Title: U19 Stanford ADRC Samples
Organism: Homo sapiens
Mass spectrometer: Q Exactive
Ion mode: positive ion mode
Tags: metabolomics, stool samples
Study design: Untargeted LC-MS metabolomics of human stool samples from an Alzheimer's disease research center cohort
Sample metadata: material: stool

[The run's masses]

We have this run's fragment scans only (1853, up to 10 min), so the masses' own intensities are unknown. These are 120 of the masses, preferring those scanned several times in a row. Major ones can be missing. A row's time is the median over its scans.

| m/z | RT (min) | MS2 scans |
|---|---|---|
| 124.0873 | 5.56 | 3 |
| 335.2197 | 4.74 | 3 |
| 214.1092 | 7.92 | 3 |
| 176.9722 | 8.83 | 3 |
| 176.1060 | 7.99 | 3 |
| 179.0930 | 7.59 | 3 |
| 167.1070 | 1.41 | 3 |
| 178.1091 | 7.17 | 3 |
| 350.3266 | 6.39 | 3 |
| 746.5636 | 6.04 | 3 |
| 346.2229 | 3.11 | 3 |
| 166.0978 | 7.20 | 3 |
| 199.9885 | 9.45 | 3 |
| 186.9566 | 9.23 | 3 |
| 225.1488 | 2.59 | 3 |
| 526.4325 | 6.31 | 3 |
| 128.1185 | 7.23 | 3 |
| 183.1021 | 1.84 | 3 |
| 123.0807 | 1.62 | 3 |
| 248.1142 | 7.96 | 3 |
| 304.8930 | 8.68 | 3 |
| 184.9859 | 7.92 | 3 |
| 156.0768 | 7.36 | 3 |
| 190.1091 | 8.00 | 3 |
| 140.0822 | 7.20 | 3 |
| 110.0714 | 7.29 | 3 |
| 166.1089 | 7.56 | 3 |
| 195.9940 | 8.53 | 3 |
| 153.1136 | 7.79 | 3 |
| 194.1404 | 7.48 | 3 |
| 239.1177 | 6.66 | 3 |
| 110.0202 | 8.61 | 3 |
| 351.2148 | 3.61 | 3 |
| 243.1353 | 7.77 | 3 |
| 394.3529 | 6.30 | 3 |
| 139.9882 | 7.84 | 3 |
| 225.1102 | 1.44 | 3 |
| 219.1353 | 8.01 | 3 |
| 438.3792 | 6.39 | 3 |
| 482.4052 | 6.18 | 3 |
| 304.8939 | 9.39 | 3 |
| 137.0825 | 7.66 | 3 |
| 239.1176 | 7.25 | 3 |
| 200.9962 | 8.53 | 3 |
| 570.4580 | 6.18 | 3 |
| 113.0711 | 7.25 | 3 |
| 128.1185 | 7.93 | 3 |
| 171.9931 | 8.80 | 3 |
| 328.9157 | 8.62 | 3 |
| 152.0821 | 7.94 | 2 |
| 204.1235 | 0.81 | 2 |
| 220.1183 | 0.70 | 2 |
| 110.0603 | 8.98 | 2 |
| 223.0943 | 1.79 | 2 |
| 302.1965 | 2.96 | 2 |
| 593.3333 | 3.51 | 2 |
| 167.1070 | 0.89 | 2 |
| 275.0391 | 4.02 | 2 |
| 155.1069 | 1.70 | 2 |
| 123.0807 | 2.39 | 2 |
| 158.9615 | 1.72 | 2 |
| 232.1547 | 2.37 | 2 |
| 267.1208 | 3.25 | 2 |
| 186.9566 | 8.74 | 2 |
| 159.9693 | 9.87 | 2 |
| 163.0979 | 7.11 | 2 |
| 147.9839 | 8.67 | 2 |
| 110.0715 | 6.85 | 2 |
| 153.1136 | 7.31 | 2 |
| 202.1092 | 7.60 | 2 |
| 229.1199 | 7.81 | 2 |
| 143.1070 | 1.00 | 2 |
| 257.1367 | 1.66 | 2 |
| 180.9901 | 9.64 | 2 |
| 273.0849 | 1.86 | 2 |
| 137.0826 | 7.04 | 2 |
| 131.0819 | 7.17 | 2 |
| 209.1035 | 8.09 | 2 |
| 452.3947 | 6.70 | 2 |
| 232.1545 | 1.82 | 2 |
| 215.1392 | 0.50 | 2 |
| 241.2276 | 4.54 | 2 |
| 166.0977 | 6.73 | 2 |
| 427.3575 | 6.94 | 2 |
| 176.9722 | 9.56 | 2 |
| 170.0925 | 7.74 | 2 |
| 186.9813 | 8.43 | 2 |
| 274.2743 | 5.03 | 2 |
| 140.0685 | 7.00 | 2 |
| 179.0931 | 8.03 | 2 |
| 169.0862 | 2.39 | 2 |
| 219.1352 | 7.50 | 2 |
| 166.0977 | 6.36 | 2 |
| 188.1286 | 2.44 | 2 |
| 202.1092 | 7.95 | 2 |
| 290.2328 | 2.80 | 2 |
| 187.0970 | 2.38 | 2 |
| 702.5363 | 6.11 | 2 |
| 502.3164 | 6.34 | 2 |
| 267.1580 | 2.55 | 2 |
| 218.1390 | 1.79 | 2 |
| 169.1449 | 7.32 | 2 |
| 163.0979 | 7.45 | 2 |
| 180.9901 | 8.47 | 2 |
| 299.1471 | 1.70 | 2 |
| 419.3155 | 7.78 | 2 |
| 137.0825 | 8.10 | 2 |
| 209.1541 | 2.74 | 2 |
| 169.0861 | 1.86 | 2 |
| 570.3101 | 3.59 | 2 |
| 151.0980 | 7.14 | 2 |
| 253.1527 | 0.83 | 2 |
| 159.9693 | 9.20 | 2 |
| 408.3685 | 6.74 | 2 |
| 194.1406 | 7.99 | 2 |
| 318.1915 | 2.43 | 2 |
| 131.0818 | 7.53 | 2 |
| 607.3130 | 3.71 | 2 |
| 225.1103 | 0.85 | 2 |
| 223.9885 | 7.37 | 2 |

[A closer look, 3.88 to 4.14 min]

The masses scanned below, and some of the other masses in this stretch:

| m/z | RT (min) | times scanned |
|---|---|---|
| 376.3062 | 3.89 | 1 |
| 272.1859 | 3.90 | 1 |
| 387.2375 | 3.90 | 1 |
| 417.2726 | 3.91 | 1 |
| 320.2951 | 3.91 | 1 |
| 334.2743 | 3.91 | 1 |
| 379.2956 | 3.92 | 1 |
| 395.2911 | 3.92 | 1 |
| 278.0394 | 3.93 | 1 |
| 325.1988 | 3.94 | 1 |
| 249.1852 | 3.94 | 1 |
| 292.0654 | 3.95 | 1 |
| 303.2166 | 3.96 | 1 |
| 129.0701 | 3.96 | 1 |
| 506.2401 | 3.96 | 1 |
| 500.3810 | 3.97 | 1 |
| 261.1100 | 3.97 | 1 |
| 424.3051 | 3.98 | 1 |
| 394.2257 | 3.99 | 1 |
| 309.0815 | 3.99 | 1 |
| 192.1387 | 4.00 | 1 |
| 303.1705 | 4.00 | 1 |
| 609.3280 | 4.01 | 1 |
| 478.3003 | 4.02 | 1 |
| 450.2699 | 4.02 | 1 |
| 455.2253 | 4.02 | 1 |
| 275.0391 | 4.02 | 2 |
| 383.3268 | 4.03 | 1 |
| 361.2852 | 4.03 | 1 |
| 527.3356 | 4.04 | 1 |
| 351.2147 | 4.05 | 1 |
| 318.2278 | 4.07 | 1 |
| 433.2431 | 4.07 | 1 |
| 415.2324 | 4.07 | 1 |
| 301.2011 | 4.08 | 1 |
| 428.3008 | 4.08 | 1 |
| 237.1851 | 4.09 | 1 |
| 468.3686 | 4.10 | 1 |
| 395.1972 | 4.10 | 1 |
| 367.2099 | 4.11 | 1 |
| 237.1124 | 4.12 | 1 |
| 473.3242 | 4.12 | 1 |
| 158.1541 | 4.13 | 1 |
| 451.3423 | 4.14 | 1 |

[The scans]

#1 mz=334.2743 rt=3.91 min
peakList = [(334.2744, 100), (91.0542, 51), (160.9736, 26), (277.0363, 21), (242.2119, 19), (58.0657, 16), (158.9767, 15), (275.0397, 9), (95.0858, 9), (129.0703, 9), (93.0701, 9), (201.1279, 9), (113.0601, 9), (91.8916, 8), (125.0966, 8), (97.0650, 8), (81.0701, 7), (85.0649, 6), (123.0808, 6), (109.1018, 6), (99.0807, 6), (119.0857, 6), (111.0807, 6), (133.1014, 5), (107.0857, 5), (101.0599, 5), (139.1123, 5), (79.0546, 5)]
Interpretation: The ion is C21H36NO2+. Confidence 0.90.
Possible structures (probability): pregnenolone, CC(=O)C1CCC2C3CC=C4CC(O)CCC4(C)C3CCC12C as [M+NH4]+ 0.08; CC(=CCCC(C)=CCNC=O)CCC=C(C)CC(=O)CC(C)C as [M+H]+ 0.04; CC(=CCNC=O)CCC=C(C)CCCC(C)=CC(=O)CC(C)C as [M+H]+ 0.03; not listed 0.85
Fragment ions: 334.2744 C21H36NO2+ precursor; 242.2119 C14H28NO2+ (C7H8 lost); 139.1123 C9H15O+ (C12H21NO lost); 133.1014 C10H13+; 129.0703 C10H9+; 125.0966 C8H13O+; 123.0808 C8H11O+; 119.0857 C9H11+; 113.0601 C6H9O2+; 111.0807 C7H11O+; 109.1018 C8H13+; 107.0857 C8H11+; 101.0599 C5H9O2+; 99.0807 C6H11O+; 97.0650 C6H9O+; 95.0858 C7H11+; 93.0701 C7H9+; 91.0542 C7H7+; 85.0649 C5H9O+; 81.0701 C6H9+; 79.0546 C6H7+; 58.0657 C3H8N+

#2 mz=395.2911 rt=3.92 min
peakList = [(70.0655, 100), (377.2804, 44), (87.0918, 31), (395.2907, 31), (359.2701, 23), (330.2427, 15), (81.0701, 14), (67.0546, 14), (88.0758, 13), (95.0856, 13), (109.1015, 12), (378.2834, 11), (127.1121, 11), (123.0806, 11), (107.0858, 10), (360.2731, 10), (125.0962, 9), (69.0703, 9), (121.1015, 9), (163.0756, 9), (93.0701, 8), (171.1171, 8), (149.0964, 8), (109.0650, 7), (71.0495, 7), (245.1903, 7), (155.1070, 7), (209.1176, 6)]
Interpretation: Likely formula C22H38N2O4 ([M+H]+, ion C22H39N2O4+). Confidence 0.80.
Fragment ions: 395.2907 C22H39N2O4+ precursor; 377.2804 C22H37N2O3+ (H2O lost); 359.2701 C22H35N2O2+ (2 H2O lost); 330.2427 C21H32NO2+; 245.1903 C17H25O+ (C5H14N2O3 lost); 209.1176 C12H17O3+ (C10H22N2O lost); 171.1171 C13H15+; 163.0756 C10H11O2+; 155.1070 C9H15O2+; 149.0964 C10H13O+; 127.1121 C8H15O+; 125.0962 C8H13O+; 123.0806 C8H11O+; 121.1015 C9H13+; 109.1015 C8H13+; 109.0650 C7H9O+; 107.0858 C8H11+; 95.0856 C7H11+; 93.0701 C7H9+; 88.0758 C4H10NO+; 87.0918 C4H11N2+; 81.0701 C6H9+; 71.0495 C4H7O+; 70.0655 C4H8N+; 69.0703 C5H9+; 67.0546 C5H7+

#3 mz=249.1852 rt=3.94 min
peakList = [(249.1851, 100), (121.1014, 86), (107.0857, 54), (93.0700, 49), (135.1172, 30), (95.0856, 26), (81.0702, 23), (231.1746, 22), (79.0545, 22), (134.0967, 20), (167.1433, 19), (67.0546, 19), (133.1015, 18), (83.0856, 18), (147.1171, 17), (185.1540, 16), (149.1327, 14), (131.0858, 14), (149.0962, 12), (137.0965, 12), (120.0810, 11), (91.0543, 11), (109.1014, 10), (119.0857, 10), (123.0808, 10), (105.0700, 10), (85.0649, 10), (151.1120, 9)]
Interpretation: Precursor ion composition C16H25O2+; no structure assigned.
Fragment ions: 249.1851 C16H25O2+ precursor; 231.1746 C16H23O+ (H2O lost); 185.1540 C11H21O2+ (C5H4 lost); 167.1433 C11H19O+ (C5H6O lost); 151.1120 C10H15O+ (C6H10O lost); 149.1327 C11H17+ (C5H8O2 lost); 149.0962 C10H13O+ (C6H12O lost); 147.1171 C11H15+ (C5H10O2 lost); 137.0965 C9H13O+ (C7H12O lost); 135.1172 C10H15+ (C6H10O2 lost); 133.1015 C10H13+ (C6H12O2 lost); 131.0858 C10H11+ (C6H14O2 lost); 123.0808 C8H11O+ (C8H14O lost); 121.1014 C9H13+ (C7H12O2 lost); 119.0857 C9H11+ (C7H14O2 lost); 109.1014 C8H13+ (C8H12O2 lost); 107.0857 C8H11+ (C8H14O2 lost); 105.0700 C8H9+ (C8H16O2 lost); 95.0856 C7H11+ (C9H14O2 lost); 93.0700 C7H9+ (C9H16O2 lost); 91.0543 C7H7+ (C9H18O2 lost); 85.0649 C5H9O+ (C11H16O lost); 83.0856 C6H11+ (C10H14O2 lost); 81.0702 C6H9+ (C10H16O2 lost); 79.0545 C6H7+ (C10H18O2 lost); 67.0546 C5H7+ (C11H18O2 lost)

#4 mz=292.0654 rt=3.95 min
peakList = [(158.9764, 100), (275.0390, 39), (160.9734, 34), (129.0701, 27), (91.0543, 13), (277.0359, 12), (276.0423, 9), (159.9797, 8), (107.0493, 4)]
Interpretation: The ion is C16H16Cl2N+. Confidence 0.99.
Fragment ions: 275.0390 C16H13Cl2+ (NH3 lost); 158.9764 C7H5Cl2+ (C9H11N lost); 129.0701 C10H9+ (C6H7Cl2N lost); 91.0543 C7H7+

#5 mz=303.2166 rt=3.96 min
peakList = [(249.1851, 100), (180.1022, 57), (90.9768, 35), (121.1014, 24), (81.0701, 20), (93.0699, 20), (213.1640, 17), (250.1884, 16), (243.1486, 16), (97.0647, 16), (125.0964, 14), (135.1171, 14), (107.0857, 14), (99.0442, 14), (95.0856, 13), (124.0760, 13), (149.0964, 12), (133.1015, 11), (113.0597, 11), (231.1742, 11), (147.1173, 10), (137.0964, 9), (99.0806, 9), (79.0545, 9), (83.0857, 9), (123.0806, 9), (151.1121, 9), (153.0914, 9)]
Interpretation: Likely formula C16H30O5 ([M+H]+, ion C16H31O5+). Confidence 0.95. Likely class: Fatty Acyls.
Fragment ions: 249.1851 C16H25O2+ (3 H2O lost); 231.1742 C16H23O+; 213.1640 C16H21+; 153.0914 C9H13O2+; 151.1121 C10H15O+; 149.0964 C10H13O+; 147.1173 C11H15+; 137.0964 C9H13O+; 135.1171 C10H15+; 133.1015 C10H13+; 125.0964 C8H13O+ (C8H18O4 lost); 123.0806 C8H11O+; 121.1014 C9H13+; 113.0597 C6H9O2+ (C10H22O3 lost); 107.0857 C8H11+; 99.0806 C6H11O+; 99.0442 C5H7O2+; 97.0647 C6H9O+; 95.0856 C7H11+; 93.0699 C7H9+; 83.0857 C6H11+; 81.0701 C6H9+; 79.0545 C6H7+

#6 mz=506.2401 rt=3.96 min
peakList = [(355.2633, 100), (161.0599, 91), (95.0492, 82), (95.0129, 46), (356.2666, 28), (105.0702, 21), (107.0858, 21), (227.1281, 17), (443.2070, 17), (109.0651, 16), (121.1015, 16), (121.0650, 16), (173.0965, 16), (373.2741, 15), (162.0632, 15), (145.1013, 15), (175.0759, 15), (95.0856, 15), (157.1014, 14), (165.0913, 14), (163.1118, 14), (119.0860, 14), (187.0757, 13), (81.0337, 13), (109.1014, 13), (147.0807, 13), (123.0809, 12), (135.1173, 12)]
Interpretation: Likely formula C26H32O9 ([M+NH4]+, ion C26H36NO9+). Confidence 0.83.
Possible structures for C26H32O9 [M+NH4]+ (probability): CC1(C)OC(=O)CC(O)C2(C)C1CC(=O)C1(C)C2C(O)CC2(C)C(c3ccoc3)OC(=O)C3OC321 0.42; isolimonoic acid, CC1(C)OCC2(C(O)CC(=O)O)C1CC(=O)C1(C)C2CCC2(C)C(c3ccoc3)OC(=O)C3OC321 0.06; not listed 0.52
Fragment ions: 443.2070 C25H31O7+ (CH5NO2 lost); 355.2633 C24H35O2+ (C2HNO7 lost); 227.1281 C12H19O4+; 187.0757 C12H11O2+; 175.0759 C11H11O2+; 173.0965 C12H13O+; 165.0913 C10H13O2+; 163.1118 C11H15O+; 161.0599 C10H9O2+; 157.1014 C12H13+; 147.0807 C10H11O+; 145.1013 C11H13+; 135.1173 C10H15+; 123.0809 C8H11O+; 121.1015 C9H13+; 121.0650 C8H9O+; 119.0860 C9H11+; 109.1014 C8H13+; 109.0651 C7H9O+; 107.0858 C8H11+; 105.0702 C8H9+; 95.0856 C7H11+; 95.0492 C6H7O+; 95.0129 C5H3O2+; 81.0337 C5H5O+

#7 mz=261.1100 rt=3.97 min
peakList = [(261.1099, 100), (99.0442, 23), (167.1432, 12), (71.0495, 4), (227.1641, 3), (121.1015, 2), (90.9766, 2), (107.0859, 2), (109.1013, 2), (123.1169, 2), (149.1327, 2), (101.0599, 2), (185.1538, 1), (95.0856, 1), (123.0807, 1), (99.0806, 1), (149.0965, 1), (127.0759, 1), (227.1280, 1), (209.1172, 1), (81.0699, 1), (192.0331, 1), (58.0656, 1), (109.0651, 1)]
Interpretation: Likely formula C13H18O4 ([M+Na]+, ion C13H18NaO4+). Confidence 0.92. Likely class: Benzene and substituted derivatives. This ion alone may not settle the call.
Fragment ions: 261.1099 C13H18NaO4+ precursor; 209.1172 C12H17O3+ (CHNaO lost); 149.1327 C11H17+ (C2HNaO4 lost); 149.0965 C10H13O+ (C3H5NaO3 lost); 127.0759 C7H11O2+ (C6H7NaO2 lost); 123.1169 C9H15+ (C4H3NaO4 lost); 123.0807 C8H11O+ (C5H7NaO3 lost); 121.1015 C9H13+ (C4H5NaO4 lost); 109.1013 C8H13+ (C5H5NaO4 lost); 109.0651 C7H9O+ (C6H9NaO3 lost); 107.0859 C8H11+ (C5H7NaO4 lost); 101.0599 C5H9O2+ (C8H9NaO2 lost); 99.0806 C6H11O+ (C7H7NaO3 lost); 99.0442 C5H7O2+ (C8H11NaO2 lost); 95.0856 C7H11+ (C6H7NaO4 lost); 81.0699 C6H9+ (C7H9NaO4 lost); 71.0495 C4H7O+ (C9H11NaO3 lost)

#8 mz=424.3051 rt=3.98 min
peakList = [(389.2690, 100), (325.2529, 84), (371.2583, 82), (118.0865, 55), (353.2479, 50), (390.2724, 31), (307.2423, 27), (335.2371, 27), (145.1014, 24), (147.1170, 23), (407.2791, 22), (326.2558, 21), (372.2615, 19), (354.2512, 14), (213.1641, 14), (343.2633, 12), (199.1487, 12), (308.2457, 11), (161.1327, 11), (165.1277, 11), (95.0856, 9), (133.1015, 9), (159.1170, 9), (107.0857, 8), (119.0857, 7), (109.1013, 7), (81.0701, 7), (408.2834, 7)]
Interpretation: The ion is C24H42NO5+. Confidence 1.00. Likely class: Steroids and steroid derivatives.
Fragment ions: 407.2791 C24H39O5+ (NH3 lost); 389.2690 C24H37O4+ (H2O + NH3 lost); 371.2583 C24H35O3+ (2 H2O + NH3 lost); 353.2479 C24H33O2+; 343.2633 C23H35O2+; 335.2371 C24H31O+; 325.2529 C23H33O+; 307.2423 C23H31+; 213.1641 C16H21+; 199.1487 C15H19+; 165.1277 C11H17O+; 161.1327 C12H17+; 159.1170 C12H15+; 147.1170 C11H15+; 145.1014 C11H13+; 133.1015 C10H13+; 119.0857 C9H11+; 109.1013 C8H13+; 107.0857 C8H11+; 95.0856 C7H11+; 81.0701 C6H9+

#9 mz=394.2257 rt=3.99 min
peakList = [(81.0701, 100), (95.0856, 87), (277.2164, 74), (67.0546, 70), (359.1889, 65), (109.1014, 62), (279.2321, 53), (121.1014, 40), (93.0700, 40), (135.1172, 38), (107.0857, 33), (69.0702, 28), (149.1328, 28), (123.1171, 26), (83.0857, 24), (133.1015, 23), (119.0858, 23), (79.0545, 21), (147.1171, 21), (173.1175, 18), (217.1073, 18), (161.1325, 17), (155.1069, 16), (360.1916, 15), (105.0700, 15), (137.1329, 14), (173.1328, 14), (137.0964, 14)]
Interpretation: Likely formula C18H32O6S ([M+NH4]+, ion C18H36NO6S+). Confidence 0.91. Likely class: Fatty Acyls.
Fragment ions: 359.1889 C18H31O5S+ (H2O + NH3 lost); 217.1073 C10H17O5+ (C8H19NOS lost); 173.1328 C13H17+; 173.1175 C9H17O3+; 161.1325 C12H17+; 155.1069 C9H15O2+; 149.1328 C11H17+; 147.1171 C11H15+; 137.1329 C10H17+; 137.0964 C9H13O+; 135.1172 C10H15+; 133.1015 C10H13+; 123.1171 C9H15+; 121.1014 C9H13+; 119.0858 C9H11+; 109.1014 C8H13+; 107.0857 C8H11+; 105.0700 C8H9+; 95.0856 C7H11+; 93.0700 C7H9+; 83.0857 C6H11+; 81.0701 C6H9+; 79.0545 C6H7+; 69.0702 C5H9+; 67.0546 C5H7+

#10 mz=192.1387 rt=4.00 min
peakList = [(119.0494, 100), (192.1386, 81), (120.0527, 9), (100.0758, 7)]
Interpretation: DEET, C12H17NO, [M+H]+, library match (level 2). SMILES CCN(CC)C(=O)c1cccc(C)c1. Class: Benzenoids / Benzene and substituted derivatives.
Fragment ions: 192.1386 C12H18NO+ precursor; 119.0494 C8H7O+ (*C(=O)c1cccc(C)c1); 100.0758 C5H10NO+ (*C(=O)N(CC)CC)

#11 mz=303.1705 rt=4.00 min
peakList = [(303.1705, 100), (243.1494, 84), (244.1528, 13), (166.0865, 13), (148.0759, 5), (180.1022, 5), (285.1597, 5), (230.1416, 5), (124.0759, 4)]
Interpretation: The ion is C17H23N2O3+. Confidence 0.99. Likely class: Tetrapyrroles and derivatives.
Fragment ions: 303.1705 C17H23N2O3+ precursor; 285.1597 C17H21N2O2+ (H2O lost); 243.1494 C15H19N2O+ (C2H4O2 lost); 180.1022 C10H14NO2+ (C7H9NO lost); 166.0865 C9H12NO2+ (C8H11NO lost); 148.0759 C9H10NO+ (C8H13NO2 lost); 124.0759 C7H10NO+ (C10H13NO2 lost)

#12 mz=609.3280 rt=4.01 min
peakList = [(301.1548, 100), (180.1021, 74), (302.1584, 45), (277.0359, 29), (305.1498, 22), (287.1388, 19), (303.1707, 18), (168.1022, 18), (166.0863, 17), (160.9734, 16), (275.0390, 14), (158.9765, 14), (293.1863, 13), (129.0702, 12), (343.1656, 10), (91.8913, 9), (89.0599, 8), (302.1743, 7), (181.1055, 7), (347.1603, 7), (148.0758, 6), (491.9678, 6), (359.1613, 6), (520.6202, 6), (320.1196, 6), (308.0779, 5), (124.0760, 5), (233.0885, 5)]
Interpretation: Ion formula probably C33H45N4O7+. Confidence 0.69. Likely class: Tetrapyrroles and derivatives.
Possible structures for C33H44N4O7 [M+H]+ (probability): C=CC1=C(C)C(Cc2[nH]c(Cc3[nH]c(CC4NC(=O)C(C)C4CCO)c(C)c3CCC(=O)O)c(CCC(=O)O)c2C)NC1=O 0.19; CCC1=C(C)C(O)(Cc2[nH]c(Cc3[nH]c(CC4NC(=O)C(C)=C4CC)c(C)c3CCC(=O)O)c(CCC(=O)O)c2C)NC1=O 0.04; not listed 0.77
Fragment ions: 359.1613 C19H23N2O5+; 347.1603 C18H23N2O5+; 343.1656 C19H23N2O4+; 320.1196 C22H14N3+; 308.0779 C14H14NO7+; 305.1498 C16H21N2O4+; 303.1707 C17H23N2O3+; 301.1548 C17H21N2O3+; 293.1863 C16H25N2O3+; 287.1388 C16H19N2O3+; 233.0885 C7H13N4O5+; 180.1021 C10H14NO2+; 168.1022 C9H14NO2+; 166.0863 C9H12NO2+; 148.0758 C9H10NO+; 129.0702 C10H9+; 124.0760 C7H10NO+

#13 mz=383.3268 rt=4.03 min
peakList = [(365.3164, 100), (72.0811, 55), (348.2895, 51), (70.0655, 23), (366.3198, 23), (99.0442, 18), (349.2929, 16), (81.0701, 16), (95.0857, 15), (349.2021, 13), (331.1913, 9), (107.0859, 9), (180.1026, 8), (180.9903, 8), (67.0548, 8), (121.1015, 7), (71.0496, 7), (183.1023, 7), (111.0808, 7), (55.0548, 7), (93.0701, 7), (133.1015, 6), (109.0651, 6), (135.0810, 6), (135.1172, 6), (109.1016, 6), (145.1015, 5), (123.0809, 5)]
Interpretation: Likely formula C22H42N2O3 ([M+H]+, ion C22H43N2O3+). Confidence 0.79.
Fragment ions: 365.3164 C22H41N2O2+ (H2O lost); 348.2895 C22H38NO2+ (H2O + NH3 lost); 183.1023 C10H15O3+; 180.1026 C10H14NO2+; 145.1015 C11H13+; 135.1172 C10H15+; 135.0810 C9H11O+; 133.1015 C10H13+; 123.0809 C8H11O+; 121.1015 C9H13+; 111.0808 C7H11O+; 109.1016 C8H13+; 109.0651 C7H9O+; 107.0859 C8H11+; 99.0442 C5H7O2+; 95.0857 C7H11+; 93.0701 C7H9+; 81.0701 C6H9+; 72.0811 C4H10N+; 71.0496 C4H7O+; 70.0655 C4H8N+; 67.0548 C5H7+; 55.0548 C4H7+

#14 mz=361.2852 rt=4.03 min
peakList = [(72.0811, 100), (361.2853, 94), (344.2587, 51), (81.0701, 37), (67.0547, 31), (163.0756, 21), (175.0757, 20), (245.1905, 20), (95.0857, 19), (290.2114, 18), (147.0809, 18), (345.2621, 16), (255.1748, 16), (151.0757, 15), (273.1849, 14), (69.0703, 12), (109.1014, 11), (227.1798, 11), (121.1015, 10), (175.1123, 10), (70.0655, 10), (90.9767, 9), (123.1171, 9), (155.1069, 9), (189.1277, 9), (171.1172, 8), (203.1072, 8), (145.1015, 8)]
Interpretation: The ion is C22H37N2O2+. Confidence 0.99.
Fragment ions: 361.2853 C22H37N2O2+ precursor; 344.2587 C22H34NO2+ (NH3 lost); 290.2114 C18H28NO2+ (C4H9N lost); 273.1849 C18H25O2+ (C4H12N2 lost); 245.1905 C17H25O+ (C5H12N2O lost); 227.1798 C17H23+ (C5H14N2O2 lost); 203.1072 C13H15O2+ (C9H22N2 lost); 189.1277 C13H17O+ (C9H20N2O lost); 175.1123 C12H15O+ (C10H22N2O lost); 175.0757 C11H11O2+ (C11H26N2 lost); 171.1172 C13H15+ (C9H22N2O2 lost); 163.0756 C10H11O2+ (C12H26N2 lost); 155.1069 C9H15O2+; 151.0757 C9H11O2+; 147.0809 C10H11O+; 145.1015 C11H13+; 123.1171 C9H15+; 121.1015 C9H13+; 109.1014 C8H13+; 95.0857 C7H11+; 81.0701 C6H9+; 72.0811 C4H10N+; 70.0655 C4H8N+; 69.0703 C5H9+; 67.0547 C5H7+

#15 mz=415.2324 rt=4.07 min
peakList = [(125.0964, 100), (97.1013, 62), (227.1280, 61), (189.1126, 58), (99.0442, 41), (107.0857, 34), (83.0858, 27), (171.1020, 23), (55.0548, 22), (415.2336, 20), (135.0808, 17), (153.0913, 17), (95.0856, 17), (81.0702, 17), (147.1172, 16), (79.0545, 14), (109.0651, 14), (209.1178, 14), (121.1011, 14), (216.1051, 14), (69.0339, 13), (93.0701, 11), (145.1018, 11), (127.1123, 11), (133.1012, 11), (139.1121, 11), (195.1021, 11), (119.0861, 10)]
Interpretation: The ion is C21H35O8+. Confidence 0.94.
Fragment ions: 415.2336 C21H35O8+ precursor; 227.1280 C12H19O4+ (C9H16O4 lost); 209.1178 C12H17O3+; 195.1021 C11H15O3+; 189.1126 C9H17O4+; 171.1020 C9H15O3+; 153.0913 C9H13O2+; 147.1172 C11H15+; 145.1018 C11H13+; 139.1121 C9H15O+; 135.0808 C9H11O+; 133.1012 C10H13+; 127.1123 C8H15O+; 125.0964 C8H13O+; 121.1011 C9H13+; 119.0861 C9H11+; 109.0651 C7H9O+; 107.0857 C8H11+; 99.0442 C5H7O2+; 97.1013 C7H13+; 95.0856 C7H11+; 93.0701 C7H9+; 83.0858 C6H11+; 81.0702 C6H9+; 79.0545 C6H7+; 69.0339 C4H5O+; 55.0548 C4H7+

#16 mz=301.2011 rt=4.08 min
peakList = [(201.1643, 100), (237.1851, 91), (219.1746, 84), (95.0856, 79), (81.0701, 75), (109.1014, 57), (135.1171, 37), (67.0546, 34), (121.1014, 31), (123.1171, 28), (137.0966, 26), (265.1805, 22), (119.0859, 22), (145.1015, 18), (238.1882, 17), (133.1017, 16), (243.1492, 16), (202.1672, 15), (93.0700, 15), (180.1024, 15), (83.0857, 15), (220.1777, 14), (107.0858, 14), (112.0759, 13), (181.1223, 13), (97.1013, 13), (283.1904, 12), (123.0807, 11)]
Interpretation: Likely formula C16H28O5 ([M+H]+, ion C16H29O5+). Confidence 0.95.
Possible structures for C16H28O5 [M+H]+ (probability): O=C(O)CCCCCCCC(=O)CCCCCCC(=O)O (in silico) 0.11; not listed 0.89
Fragment ions: 283.1904 C16H27O4+ (H2O lost); 265.1805 C16H25O3+ (2 H2O lost); 237.1851 C15H25O2+ (CH2O2 + H2O lost); 219.1746 C15H23O+; 201.1643 C15H21+; 181.1223 C11H17O2+ (C5H12O3 lost); 145.1015 C11H13+; 137.0966 C9H13O+ (C7H16O4 lost); 135.1171 C10H15+ (C6H14O5 lost); 133.1017 C10H13+; 123.1171 C9H15+ (C7H14O5 lost); 123.0807 C8H11O+ (C8H18O4 lost); 121.1014 C9H13+ (C7H16O5 lost); 119.0859 C9H11+; 109.1014 C8H13+ (C8H16O5 lost); 107.0858 C8H11+ (C8H18O5 lost); 97.1013 C7H13+; 95.0856 C7H11+; 93.0700 C7H9+; 83.0857 C6H11+; 81.0701 C6H9+; 67.0546 C5H7+

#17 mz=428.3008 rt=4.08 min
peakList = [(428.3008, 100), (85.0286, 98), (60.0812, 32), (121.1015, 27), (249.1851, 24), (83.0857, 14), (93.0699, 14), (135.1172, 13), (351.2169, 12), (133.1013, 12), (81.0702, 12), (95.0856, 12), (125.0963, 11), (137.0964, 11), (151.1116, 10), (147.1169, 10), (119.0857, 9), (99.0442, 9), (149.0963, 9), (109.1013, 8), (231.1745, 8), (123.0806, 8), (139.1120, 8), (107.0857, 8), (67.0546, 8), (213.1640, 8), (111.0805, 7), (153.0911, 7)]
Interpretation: CAR 16:2;O2, C23H41NO6, [M+H]+; acylcarnitine by its class-specific fragments.
Fragment ions: 428.3008 C23H42NO6+ precursor; 351.2169 C20H31O5+; 249.1851 C16H25O2+ (C7H17NO4 lost); 231.1745 C16H23O+; 213.1640 C16H21+; 153.0911 C9H13O2+; 151.1116 C10H15O+; 149.0963 C10H13O+; 147.1169 C11H15+; 139.1120 C9H15O+; 137.0964 C9H13O+; 135.1172 C10H15+; 133.1013 C10H13+; 125.0963 C8H13O+; 123.0806 C8H11O+; 121.1015 C9H13+; 119.0857 C9H11+; 111.0805 C7H11O+; 109.1013 C8H13+; 107.0857 C8H11+; 99.0442 C5H7O2+; 95.0856 C7H11+; 93.0699 C7H9+; 85.0286 C4H5O2+; 83.0857 C6H11+; 81.0702 C6H9+; 67.0546 C5H7+; 60.0812 C3H10N+

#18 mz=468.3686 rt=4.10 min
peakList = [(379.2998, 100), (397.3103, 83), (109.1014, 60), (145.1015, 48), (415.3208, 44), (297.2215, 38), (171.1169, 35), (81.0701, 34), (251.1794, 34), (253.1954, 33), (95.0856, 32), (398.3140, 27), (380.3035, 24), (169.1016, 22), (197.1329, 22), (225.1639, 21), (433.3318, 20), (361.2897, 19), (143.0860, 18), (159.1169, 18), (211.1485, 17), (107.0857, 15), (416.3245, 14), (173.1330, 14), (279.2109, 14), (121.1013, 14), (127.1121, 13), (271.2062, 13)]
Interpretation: Likely formula C27H46O5 ([M+NH4]+, ion C27H50NO5+). Confidence 0.95. Likely class: Steroids and steroid derivatives.
Fragment ions: 433.3318 C27H45O4+ (H2O + NH3 lost); 415.3208 C27H43O3+ (2 H2O + NH3 lost); 397.3103 C27H41O2+; 379.2998 C27H39O+; 253.1954 C19H25+; 251.1794 C19H23+; 225.1639 C17H21+; 211.1485 C16H19+; 197.1329 C15H17+; 173.1330 C13H17+; 171.1169 C13H15+; 169.1016 C13H13+; 159.1169 C12H15+; 145.1015 C11H13+; 143.0860 C11H11+; 127.1121 C8H15O+; 121.1013 C9H13+; 109.1014 C8H13+; 107.0857 C8H11+; 95.0856 C7H11+; 81.0701 C6H9+

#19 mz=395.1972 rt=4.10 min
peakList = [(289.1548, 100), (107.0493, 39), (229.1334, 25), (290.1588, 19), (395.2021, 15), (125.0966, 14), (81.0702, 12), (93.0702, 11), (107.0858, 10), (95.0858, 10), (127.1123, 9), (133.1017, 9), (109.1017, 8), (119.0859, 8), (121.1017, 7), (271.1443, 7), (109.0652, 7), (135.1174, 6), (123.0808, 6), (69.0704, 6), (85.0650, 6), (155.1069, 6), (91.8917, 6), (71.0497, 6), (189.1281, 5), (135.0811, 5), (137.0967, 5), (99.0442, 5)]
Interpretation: Likely formula C23H26N2O4 ([M+H]+, ion C23H27N2O4+). Confidence 0.96.
Fragment ions: 289.1548 C16H21N2O3+ (C7H6O lost); 271.1443 C16H19N2O2+ (C7H8O2 lost); 229.1334 C14H17N2O+ (C9H10O3 lost); 189.1281 C13H17O+; 155.1069 C9H15O2+; 137.0967 C9H13O+; 135.1174 C10H15+; 135.0811 C9H11O+; 133.1017 C10H13+; 127.1123 C8H15O+; 125.0966 C8H13O+; 123.0808 C8H11O+; 121.1017 C9H13+; 119.0859 C9H11+; 109.1017 C8H13+; 109.0652 C7H9O+; 107.0858 C8H11+; 107.0493 C7H7O+; 99.0442 C5H7O2+; 95.0858 C7H11+; 93.0702 C7H9+; 85.0650 C5H9O+; 81.0702 C6H9+; 71.0497 C4H7O+; 69.0704 C5H9+

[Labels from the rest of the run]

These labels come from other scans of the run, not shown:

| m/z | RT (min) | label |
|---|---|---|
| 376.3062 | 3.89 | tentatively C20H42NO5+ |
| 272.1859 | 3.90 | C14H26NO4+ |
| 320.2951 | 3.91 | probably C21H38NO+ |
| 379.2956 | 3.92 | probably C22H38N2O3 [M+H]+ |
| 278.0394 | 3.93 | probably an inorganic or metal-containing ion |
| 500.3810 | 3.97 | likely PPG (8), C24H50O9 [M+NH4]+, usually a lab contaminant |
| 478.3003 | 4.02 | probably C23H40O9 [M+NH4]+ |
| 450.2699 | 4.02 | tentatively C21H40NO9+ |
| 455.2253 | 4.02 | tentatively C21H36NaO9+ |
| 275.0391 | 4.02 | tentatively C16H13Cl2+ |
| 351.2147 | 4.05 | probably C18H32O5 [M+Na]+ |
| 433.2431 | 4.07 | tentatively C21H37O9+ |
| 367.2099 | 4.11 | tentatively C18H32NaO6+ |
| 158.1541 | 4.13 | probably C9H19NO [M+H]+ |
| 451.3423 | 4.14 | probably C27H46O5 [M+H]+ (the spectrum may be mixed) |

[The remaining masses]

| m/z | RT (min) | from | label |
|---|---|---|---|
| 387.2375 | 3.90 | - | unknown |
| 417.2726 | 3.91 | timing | probably [M+Na]+ of the molecule that gives 395.2911 (C22H38N2O4) |
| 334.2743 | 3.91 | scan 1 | C21H36NO2+ |
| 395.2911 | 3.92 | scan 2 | probably C22H38N2O4 [M+H]+ |
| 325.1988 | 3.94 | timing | probably [M+Na]+ of the molecule that gives 303.2166 (C16H30O5) |
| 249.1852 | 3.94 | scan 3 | C16H25O2+ |
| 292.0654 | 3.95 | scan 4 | C16H16Cl2N+ |
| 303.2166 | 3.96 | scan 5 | probably C16H30O5 [M+H]+ |
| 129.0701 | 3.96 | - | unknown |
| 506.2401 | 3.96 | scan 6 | probably C26H32O9 [M+NH4]+ |
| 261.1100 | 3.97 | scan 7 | probably C13H18O4 [M+Na]+ |
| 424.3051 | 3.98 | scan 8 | C24H42NO5+ |
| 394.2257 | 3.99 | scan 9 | probably C18H32O6S [M+NH4]+ |
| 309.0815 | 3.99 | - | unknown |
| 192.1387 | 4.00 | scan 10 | putatively DEET, C12H17NO [M+H]+ |
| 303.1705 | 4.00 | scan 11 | C17H23N2O3+ |
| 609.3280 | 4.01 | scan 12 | tentatively C33H45N4O7+ |
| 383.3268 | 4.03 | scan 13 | probably C22H42N2O3 [M+H]+ |
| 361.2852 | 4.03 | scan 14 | C22H37N2O2+ |
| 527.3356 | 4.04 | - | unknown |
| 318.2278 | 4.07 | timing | probably [M+NH4]+ of the molecule that gives 301.2011 (C16H28O5) |
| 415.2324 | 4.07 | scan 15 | C21H35O8+ |
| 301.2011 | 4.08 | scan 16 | probably C16H28O5 [M+H]+ |
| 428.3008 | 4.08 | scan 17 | CAR 16:2;O2, C23H41NO6 [M+H]+ |
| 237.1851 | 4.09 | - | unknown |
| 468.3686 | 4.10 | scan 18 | probably C27H46O5 [M+NH4]+ |
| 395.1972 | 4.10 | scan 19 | probably C23H26N2O4 [M+H]+ |
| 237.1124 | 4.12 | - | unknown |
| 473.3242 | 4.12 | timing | probably [M+Na]+ of the molecule that gives 468.3686 (C27H46O5) |

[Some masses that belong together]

- At 3.92 min, 2 masses probably come from one molecule, C22H38N2O4: 395.2911 [M+H]+ and 417.2726 [M+Na]+.
- At 3.96 min, 2 masses probably come from one molecule, C16H30O5: 303.2166 [M+H]+ and 325.1988 [M+Na]+.
- At 4.08 min, 2 masses probably come from one molecule, C16H28O5: 301.2011 [M+H]+ and 318.2278 [M+NH4]+.
- At 4.10 min, 2 masses probably come from one molecule, C27H46O5: 468.3686 [M+NH4]+ and 473.3242 [M+Na]+.